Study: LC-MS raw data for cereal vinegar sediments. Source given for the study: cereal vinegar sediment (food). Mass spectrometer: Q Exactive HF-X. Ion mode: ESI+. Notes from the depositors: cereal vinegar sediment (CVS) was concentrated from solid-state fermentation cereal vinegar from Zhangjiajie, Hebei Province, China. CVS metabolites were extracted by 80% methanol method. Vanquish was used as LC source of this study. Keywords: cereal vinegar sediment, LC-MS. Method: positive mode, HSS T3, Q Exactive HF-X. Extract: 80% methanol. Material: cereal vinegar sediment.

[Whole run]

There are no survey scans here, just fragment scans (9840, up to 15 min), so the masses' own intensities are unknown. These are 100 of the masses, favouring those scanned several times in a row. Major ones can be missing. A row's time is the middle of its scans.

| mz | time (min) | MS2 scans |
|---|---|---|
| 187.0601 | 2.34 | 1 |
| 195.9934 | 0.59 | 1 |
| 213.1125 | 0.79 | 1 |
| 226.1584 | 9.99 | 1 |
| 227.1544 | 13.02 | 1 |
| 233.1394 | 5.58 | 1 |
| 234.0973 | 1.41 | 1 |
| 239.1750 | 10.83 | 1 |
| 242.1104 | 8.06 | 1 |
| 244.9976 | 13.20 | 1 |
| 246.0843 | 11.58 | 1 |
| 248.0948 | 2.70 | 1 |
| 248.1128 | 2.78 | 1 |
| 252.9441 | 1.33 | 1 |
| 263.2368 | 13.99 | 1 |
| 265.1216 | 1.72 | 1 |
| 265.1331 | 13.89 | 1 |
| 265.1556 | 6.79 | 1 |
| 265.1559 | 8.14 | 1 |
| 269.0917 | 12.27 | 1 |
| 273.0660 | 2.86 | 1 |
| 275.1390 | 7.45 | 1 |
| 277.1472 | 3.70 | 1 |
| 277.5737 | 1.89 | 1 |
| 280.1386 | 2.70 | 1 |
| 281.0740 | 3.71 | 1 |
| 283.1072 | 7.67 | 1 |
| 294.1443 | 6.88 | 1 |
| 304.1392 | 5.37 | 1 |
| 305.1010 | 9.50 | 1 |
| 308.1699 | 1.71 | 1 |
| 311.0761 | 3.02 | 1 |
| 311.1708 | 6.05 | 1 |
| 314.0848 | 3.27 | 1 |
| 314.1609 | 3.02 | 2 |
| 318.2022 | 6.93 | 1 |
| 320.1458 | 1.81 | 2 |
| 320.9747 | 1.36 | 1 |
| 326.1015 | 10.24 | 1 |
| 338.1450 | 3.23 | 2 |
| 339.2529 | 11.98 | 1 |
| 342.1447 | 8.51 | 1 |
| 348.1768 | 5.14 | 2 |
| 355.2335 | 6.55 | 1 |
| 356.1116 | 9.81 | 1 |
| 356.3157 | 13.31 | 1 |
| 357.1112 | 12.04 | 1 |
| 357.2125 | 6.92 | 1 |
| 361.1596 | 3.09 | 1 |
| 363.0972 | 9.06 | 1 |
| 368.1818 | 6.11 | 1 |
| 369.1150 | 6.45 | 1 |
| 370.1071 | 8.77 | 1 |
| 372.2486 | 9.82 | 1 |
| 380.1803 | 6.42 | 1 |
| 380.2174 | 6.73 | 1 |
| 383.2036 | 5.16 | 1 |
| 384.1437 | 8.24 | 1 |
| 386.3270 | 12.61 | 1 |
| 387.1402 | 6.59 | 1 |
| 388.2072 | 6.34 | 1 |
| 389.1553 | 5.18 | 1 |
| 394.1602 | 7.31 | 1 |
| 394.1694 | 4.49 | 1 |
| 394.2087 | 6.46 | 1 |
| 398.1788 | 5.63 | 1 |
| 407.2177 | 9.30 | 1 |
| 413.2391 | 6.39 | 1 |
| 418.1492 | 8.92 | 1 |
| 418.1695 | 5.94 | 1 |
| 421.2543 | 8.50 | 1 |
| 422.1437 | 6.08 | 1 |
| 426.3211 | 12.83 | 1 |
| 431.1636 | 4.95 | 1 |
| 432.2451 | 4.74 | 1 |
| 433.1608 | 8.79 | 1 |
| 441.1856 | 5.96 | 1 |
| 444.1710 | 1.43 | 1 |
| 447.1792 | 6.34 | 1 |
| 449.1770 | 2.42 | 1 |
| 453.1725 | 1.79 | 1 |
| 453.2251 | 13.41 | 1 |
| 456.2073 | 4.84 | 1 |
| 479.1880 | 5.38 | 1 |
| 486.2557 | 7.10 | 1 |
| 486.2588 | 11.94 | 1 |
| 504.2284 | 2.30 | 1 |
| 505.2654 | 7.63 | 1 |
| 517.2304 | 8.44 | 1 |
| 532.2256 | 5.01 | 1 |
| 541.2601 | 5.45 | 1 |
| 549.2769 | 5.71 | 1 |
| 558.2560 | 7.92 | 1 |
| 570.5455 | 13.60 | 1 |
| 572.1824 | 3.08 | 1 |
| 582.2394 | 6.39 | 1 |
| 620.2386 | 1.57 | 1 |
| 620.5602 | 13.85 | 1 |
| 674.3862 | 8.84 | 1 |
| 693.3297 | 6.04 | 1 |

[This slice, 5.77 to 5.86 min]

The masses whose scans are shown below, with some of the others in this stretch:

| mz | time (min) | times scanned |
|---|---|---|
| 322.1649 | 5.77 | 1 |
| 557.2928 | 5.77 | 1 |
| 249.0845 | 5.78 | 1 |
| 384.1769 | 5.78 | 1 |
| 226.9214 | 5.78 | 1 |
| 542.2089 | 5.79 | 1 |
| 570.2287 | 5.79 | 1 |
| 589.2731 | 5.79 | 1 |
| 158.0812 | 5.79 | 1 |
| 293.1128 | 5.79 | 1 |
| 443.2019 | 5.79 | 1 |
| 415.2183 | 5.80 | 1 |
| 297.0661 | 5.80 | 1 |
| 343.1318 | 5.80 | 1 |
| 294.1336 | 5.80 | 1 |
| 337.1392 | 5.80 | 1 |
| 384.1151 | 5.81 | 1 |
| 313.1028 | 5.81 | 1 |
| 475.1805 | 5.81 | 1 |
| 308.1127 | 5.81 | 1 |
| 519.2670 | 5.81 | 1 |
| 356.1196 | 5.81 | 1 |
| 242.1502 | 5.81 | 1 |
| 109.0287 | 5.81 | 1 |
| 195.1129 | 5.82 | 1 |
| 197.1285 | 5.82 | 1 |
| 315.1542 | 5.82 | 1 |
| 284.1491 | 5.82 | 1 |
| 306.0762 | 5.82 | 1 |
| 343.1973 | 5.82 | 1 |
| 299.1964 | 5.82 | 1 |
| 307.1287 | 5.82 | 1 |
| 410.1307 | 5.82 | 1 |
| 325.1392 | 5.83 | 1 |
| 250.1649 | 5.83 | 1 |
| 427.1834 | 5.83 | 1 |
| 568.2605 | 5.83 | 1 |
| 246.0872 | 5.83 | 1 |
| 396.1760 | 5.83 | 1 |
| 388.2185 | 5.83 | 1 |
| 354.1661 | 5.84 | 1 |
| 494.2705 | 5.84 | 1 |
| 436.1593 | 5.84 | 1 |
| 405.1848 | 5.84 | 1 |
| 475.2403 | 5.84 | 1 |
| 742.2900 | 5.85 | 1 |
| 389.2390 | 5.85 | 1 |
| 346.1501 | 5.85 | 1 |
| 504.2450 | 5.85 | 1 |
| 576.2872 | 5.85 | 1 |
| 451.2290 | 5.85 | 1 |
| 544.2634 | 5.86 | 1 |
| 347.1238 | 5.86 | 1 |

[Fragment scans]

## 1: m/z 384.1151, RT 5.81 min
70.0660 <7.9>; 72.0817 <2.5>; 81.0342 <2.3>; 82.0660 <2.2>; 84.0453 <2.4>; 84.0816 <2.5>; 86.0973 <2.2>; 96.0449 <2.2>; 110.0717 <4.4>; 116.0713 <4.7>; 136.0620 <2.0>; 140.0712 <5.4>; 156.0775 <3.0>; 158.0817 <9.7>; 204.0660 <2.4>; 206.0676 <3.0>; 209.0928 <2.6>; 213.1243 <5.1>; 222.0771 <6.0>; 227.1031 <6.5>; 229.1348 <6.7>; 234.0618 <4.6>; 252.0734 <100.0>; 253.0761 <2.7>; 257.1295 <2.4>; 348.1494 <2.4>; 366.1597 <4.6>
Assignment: Assigned ions: 227.1031 C10H15N2O4+, 222.0771 C11H12NO4+, 158.0817 C7H12NO3+, 70.0660 C4H8N+. C14H17N5O8, seen as [M+H]+; assigned to S-N6-succinyladenosine, O=C(O)CC(Nc1ncnc2c1ncn2C1OC(CO)C(O)C1O)C(=O)O. Confidence 0.92. Class: Purine nucleosides.
Candidates for C14H17N5O8 [M+H]+, with the chance of each:
  S-N6-succinyladenosine, O=C(O)CC(Nc1ncnc2c1ncn2C1OC(CO)C(O)C1O)C(=O)O, p=92%
  not listed, p=8%

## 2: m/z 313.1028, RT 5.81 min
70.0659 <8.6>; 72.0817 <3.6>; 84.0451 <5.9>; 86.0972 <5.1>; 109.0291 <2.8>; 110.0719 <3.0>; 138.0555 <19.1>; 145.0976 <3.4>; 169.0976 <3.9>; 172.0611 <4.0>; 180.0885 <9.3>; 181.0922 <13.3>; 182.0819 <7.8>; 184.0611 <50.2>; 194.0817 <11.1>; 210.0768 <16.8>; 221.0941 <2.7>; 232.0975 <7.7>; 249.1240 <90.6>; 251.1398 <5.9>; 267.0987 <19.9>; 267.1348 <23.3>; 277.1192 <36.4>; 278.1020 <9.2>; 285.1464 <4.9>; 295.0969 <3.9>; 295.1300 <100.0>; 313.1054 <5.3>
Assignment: Assigned product ions: 267.0987 C12H15N2O5+, 210.0768 C10H12NO4+, 184.0611 C8H10NO4+, 138.0555 C7H8NO2+. C13H17N2O7+; most likely C13H16N2O7 as [M+H]+. No structure assigned.

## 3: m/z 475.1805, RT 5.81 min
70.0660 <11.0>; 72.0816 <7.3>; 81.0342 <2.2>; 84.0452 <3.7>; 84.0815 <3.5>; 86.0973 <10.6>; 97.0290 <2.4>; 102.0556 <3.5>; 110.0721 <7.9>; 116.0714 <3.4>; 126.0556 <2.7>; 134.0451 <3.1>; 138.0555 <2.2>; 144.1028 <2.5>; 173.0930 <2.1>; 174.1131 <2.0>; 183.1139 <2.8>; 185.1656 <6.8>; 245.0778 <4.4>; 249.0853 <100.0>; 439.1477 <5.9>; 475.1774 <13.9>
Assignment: Small ions: 110.0721 C5H8N3+, 86.0973 C5H12N+, 72.0816 C4H10N+.

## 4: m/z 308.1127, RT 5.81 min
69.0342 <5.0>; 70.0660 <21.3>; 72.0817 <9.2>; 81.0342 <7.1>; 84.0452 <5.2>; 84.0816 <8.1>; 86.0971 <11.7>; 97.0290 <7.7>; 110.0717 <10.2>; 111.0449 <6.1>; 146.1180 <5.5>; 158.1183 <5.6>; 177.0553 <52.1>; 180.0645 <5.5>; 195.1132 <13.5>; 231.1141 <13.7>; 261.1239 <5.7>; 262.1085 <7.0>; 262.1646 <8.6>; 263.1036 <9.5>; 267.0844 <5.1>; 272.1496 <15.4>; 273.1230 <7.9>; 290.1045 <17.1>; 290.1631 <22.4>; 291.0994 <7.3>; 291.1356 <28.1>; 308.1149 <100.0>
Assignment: Fragments: 290.1045 C15H16NO5+, 177.0553 C10H9O3+, 70.0660 C4H8N+. C15H18NO6+; most likely C15H17NO6 as [M+H]+. No structure assigned.

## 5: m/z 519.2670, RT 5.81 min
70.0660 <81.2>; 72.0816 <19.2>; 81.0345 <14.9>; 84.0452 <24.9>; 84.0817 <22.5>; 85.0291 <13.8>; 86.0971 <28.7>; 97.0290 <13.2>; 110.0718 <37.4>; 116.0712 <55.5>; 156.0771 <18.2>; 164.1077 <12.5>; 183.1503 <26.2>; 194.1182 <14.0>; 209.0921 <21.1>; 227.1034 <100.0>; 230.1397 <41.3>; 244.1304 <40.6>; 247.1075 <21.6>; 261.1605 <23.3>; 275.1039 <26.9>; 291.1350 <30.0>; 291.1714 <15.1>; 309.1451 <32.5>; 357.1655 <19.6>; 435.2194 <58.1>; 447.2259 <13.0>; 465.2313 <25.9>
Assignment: Small ions: 116.0712 C5H10NO2+, 110.0718 C5H8N3+, 86.0971 C5H12N+, 84.0452 C4H6NO+, 70.0660 C4H8N+. Often a marker: 110.0718 (histidine immonium), 86.0971 (leucine or isoleucine immonium), 84.0452 (glutamate or glutamine fragment); isomers are possible.

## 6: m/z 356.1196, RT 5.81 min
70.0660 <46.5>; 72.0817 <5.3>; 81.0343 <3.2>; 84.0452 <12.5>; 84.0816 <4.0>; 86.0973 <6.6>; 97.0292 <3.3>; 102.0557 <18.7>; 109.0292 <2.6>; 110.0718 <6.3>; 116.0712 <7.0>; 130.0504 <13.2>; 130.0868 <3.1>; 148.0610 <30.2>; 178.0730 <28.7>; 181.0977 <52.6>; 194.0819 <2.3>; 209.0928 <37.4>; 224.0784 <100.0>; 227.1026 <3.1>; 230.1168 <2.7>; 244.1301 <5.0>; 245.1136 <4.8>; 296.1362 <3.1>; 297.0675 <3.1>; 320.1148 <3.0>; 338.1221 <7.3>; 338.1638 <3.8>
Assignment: Assigned product ions: 209.0928 C10H13N2O3+, 181.0977 C9H13N2O2+, 70.0660 C4H8N+. C13H18N5O7+; most likely C13H17N5O7 as [M+H]+. No structure assigned. Confidence 0.99.
Candidates for C13H17N5O7 [M+H]+, with the chance of each:
  CC(Nc1nc(O)c2ncn(C3OC(CO)C(O)C3O)c2n1)C(=O)O, p=10%
  not listed, p=90%

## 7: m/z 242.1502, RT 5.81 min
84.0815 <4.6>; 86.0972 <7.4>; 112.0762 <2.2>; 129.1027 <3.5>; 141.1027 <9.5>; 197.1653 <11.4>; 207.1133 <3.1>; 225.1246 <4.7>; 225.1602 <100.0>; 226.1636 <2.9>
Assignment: Assigned ions: 225.1246 C11H17N2O3+, 141.1027 C7H13N2O+, 86.0972 C5H12N+, 84.0815 C5H10N+. C11H20N3O3+; most likely C11H19N3O3 as [M+H]+. No structure assigned. Some main peaks are unassigned, so the spectrum may be mixed.

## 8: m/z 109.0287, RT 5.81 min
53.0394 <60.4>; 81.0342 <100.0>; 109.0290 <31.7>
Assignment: Assigned ions: 81.0342 C5H5O+, 53.0394 C4H5+. Ion formula C6H5O2+; adduct and structure open. Possibly formed in the source. Confidence 1.00.

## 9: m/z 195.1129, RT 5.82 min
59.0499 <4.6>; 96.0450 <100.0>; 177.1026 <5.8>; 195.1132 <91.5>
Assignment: Assigned ions: 177.1026 C10H13N2O+, 96.0450 C5H6NO+. Ion formula C10H15N2O2+; adduct and structure open. Confidence 0.99.

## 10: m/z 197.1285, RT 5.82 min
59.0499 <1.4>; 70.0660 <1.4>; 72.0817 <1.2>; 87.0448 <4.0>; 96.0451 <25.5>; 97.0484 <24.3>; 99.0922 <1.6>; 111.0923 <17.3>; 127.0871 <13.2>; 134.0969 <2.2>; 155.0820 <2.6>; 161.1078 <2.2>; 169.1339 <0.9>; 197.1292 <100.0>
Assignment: Fragment formulas: 111.0923 C6H11N2+, 96.0451 C5H6NO+. Ion formula C10H17N2O2+; adduct and structure open. Confidence 0.95.

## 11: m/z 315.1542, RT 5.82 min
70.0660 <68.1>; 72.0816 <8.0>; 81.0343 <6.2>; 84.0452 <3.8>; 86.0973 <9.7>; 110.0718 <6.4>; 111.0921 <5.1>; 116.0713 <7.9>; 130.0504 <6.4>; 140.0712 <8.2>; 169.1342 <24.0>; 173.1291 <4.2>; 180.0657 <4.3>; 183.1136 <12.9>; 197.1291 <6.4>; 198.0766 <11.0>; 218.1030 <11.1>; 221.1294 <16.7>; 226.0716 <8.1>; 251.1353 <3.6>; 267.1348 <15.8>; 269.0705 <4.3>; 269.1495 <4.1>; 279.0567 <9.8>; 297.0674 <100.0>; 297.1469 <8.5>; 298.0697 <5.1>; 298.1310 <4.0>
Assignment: Best ion formula, uncertain: C14H23N2O6+. This scan alone may not settle the call. Confidence 0.77.

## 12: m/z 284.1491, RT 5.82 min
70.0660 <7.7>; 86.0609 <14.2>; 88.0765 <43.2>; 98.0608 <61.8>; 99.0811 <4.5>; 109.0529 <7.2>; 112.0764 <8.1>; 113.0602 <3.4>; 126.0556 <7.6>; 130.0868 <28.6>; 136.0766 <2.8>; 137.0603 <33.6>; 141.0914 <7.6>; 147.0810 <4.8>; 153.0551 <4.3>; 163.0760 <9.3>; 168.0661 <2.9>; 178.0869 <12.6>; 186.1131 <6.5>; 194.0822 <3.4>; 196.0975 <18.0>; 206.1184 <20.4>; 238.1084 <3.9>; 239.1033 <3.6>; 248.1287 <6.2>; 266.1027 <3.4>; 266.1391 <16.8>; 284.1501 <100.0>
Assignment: Assigned product ions: 137.0603 C8H9O2+, 98.0608 C5H8NO+, 88.0765 C4H10NO+. C14H22NO5+; most likely C14H21NO5 as [M+H]+. No structure assigned. Confidence 0.86.

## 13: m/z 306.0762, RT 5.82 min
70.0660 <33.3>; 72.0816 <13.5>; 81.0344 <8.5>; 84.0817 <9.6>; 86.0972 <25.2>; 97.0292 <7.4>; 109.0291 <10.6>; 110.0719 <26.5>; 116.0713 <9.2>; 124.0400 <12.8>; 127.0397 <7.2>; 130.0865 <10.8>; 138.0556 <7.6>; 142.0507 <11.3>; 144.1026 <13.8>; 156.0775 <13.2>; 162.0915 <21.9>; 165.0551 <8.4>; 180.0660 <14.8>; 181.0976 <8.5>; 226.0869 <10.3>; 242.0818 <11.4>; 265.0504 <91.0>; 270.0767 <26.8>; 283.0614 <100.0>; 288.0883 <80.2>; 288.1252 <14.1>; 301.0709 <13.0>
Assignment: Small ions: 144.1026 C7H14NO2+, 110.0719 C5H8N3+, 86.0972 C5H12N+, 72.0816 C4H10N+, 70.0660 C4H8N+. Often a marker: 110.0719 (histidine immonium), 86.0972 (leucine or isoleucine immonium), 70.0660 (proline immonium); isomers are possible.

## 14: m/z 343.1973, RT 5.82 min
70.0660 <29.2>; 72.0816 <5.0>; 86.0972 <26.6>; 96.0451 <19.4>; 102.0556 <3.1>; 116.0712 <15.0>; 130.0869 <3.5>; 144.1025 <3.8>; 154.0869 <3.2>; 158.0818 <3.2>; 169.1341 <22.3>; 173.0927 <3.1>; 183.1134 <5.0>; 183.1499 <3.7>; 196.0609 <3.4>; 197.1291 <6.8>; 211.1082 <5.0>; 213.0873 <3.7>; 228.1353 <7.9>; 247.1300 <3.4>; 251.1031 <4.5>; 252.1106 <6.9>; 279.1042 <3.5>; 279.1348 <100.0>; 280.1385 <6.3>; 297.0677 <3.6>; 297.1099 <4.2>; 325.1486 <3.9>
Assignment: Assigned product ions: 279.1348 C14H19N2O4+, 169.1341 C9H17N2O+, 116.0712 C5H10NO2+, 96.0451 C5H6NO+, 86.0972 C5H12N+, 70.0660 C4H8N+. Best ion formula, uncertain: C15H27N4O5+. Confidence 0.51.

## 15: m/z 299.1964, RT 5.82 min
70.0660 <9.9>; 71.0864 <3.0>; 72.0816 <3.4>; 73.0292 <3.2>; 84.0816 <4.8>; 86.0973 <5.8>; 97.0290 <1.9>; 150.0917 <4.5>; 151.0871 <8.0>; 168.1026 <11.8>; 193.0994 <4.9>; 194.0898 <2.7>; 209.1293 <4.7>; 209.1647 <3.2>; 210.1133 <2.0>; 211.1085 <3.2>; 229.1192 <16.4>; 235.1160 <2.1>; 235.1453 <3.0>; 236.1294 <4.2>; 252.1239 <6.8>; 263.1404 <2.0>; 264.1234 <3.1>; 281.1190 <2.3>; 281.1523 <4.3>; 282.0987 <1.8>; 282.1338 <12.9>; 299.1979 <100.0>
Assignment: Small ions: 151.0871 C8H11N2O+, 150.0917 C9H12NO+, 86.0973 C5H12N+, 84.0816 C5H10N+, 70.0660 C4H8N+. Often a marker: 86.0973 (leucine or isoleucine immonium), 84.0816 (lysine or pipecolate immonium), 70.0660 (proline immonium); isomers are possible.

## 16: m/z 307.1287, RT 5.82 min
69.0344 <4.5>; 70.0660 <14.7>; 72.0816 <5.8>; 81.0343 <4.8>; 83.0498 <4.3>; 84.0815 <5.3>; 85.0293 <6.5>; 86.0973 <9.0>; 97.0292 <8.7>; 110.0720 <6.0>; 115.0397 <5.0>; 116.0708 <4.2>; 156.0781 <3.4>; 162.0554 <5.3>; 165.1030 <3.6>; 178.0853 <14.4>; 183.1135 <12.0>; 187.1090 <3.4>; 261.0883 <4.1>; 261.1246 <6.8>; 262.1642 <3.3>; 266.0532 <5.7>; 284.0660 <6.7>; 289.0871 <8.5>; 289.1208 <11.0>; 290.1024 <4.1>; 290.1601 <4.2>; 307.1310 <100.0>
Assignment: Fragments: 183.1135 C9H15N2O2+, 70.0660 C4H8N+. Ion formula C15H19N2O5+; adduct and structure open. Confidence 0.96.

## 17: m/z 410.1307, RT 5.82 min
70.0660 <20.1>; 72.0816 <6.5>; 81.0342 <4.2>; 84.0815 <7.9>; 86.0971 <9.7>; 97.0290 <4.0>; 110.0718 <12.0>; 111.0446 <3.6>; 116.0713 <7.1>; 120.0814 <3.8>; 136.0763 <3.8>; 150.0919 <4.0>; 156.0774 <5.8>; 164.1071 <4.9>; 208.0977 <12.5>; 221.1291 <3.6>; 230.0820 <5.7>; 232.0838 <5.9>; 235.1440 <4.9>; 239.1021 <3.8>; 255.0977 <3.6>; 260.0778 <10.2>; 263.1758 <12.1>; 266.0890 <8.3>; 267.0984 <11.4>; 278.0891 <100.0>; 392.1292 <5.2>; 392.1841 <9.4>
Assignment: Ranked ion formulas (unconfirmed): C16H20N5O8+ 0.35. Precursor loses C5H8O4 to 278.0891. Small ions: 116.0713 C5H10NO2+, 110.0718 C5H8N3+, 86.0971 C5H12N+, 84.0815 C5H10N+, 70.0660 C4H8N+. Often a marker: 70.0660 (proline immonium); isomers are possible.

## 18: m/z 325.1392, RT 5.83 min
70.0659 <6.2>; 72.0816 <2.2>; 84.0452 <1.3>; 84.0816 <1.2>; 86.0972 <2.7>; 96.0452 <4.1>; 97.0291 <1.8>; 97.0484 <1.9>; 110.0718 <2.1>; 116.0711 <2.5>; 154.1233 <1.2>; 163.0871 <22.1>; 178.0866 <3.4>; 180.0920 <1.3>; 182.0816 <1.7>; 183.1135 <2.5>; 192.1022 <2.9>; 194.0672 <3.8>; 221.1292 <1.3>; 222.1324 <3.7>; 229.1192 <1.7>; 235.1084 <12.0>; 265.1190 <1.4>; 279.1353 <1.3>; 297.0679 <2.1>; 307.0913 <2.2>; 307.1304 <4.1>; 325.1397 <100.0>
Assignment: Best ion formula, uncertain: C15H21N2O6+. Confidence 0.72.

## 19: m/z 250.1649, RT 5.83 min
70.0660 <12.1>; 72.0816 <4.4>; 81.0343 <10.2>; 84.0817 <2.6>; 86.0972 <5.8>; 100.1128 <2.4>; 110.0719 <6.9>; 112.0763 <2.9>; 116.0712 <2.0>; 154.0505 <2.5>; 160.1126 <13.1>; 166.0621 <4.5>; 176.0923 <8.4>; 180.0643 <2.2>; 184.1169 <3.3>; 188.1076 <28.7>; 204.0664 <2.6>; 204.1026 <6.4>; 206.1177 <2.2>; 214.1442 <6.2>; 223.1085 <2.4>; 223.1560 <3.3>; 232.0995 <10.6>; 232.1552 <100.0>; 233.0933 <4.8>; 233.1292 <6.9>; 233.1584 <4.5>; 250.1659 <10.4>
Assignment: Peaks explained: 232.1552 C11H22NO4+, 160.1126 C11H14N+, 70.0660 C4H8N+. C11H24NO5+; most likely C11H23NO5 as [M+H]+. No structure assigned. Confidence 0.98. Class: Organooxygen compounds.

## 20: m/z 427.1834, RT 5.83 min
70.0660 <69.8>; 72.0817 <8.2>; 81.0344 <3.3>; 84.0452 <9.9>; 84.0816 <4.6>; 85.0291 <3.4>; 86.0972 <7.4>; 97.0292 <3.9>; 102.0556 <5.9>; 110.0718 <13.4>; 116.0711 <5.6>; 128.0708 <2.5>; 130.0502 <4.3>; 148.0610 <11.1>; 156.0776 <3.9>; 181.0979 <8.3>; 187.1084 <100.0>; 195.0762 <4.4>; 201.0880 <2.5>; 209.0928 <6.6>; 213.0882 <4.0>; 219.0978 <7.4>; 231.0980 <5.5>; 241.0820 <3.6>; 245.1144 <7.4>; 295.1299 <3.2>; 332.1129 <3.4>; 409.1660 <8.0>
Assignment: Small ions: 148.0610 C5H10NO4+, 110.0718 C5H8N3+, 86.0972 C5H12N+, 84.0452 C4H6NO+, 70.0660 C4H8N+. Often a marker: 70.0660 (proline immonium); isomers are possible.

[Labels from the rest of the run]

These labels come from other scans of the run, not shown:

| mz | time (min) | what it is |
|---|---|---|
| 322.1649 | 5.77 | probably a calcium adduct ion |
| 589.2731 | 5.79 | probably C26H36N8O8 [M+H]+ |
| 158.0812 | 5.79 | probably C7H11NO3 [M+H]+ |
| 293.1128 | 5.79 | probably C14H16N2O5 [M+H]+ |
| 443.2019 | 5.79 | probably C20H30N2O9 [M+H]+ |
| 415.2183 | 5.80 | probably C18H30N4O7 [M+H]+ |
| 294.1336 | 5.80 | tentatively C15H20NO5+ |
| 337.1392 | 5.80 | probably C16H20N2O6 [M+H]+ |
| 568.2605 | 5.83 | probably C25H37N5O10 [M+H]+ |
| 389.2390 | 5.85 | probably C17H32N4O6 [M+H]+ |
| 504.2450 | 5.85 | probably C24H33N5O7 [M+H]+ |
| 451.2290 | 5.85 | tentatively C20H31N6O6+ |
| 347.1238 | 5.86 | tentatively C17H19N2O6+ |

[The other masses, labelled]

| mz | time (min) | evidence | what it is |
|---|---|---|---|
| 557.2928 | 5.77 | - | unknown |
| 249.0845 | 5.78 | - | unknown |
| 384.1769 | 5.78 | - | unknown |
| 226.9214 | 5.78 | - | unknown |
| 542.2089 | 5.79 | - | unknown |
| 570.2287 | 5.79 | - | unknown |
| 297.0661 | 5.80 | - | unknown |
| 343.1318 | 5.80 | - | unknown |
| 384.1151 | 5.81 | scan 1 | S-N6-succinyladenosine, C14H17N5O8 [M+H]+ |
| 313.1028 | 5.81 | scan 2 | probably C13H16N2O7 [M+H]+ |
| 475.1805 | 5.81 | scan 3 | unknown |
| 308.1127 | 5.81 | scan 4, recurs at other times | probably C15H17NO6 [M+H]+ (perhaps background, or a peak's tail) |
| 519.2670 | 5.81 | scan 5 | unknown |
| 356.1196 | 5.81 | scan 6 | probably C13H17N5O7 [M+H]+ |
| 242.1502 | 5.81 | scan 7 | probably C11H19N3O3 [M+H]+ (the spectrum may be mixed) |
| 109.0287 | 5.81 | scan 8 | C6H5O2+ |
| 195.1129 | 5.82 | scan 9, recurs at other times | C10H15N2O2+ (perhaps background, or a peak's tail) |
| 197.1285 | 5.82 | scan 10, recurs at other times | C10H17N2O2+ (perhaps background, or a peak's tail) |
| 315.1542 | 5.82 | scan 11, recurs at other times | tentatively C14H23N2O6+ (perhaps background, or a peak's tail) |
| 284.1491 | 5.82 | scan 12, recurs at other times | probably C14H21NO5 [M+H]+ (perhaps background, or a peak's tail) |
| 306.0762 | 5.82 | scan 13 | unknown |
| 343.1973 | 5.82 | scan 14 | tentatively C15H27N4O5+ |
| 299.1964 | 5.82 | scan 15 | unknown |
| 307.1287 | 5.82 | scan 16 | C15H19N2O5+ |
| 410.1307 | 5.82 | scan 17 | unknown |
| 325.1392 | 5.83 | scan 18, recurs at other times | tentatively C15H21N2O6+ (perhaps background, or a peak's tail) |
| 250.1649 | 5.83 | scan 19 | probably C11H23NO5 [M+H]+ |
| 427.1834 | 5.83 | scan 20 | unknown |
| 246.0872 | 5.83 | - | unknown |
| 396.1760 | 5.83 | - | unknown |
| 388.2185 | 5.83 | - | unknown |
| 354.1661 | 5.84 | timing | probably [M+NH4]+ of the molecule that gives 337.1392 (C16H20N2O6) |
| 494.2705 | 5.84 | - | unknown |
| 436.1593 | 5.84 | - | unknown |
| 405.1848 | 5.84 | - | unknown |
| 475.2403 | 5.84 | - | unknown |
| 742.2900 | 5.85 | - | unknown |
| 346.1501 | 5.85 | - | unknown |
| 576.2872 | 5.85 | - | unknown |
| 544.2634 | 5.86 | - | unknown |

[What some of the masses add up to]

- At 5.80 min, 2 masses probably come from one molecule, C16H20N2O6: 337.1392 [M+H]+ and 354.1661 [M+NH4]+.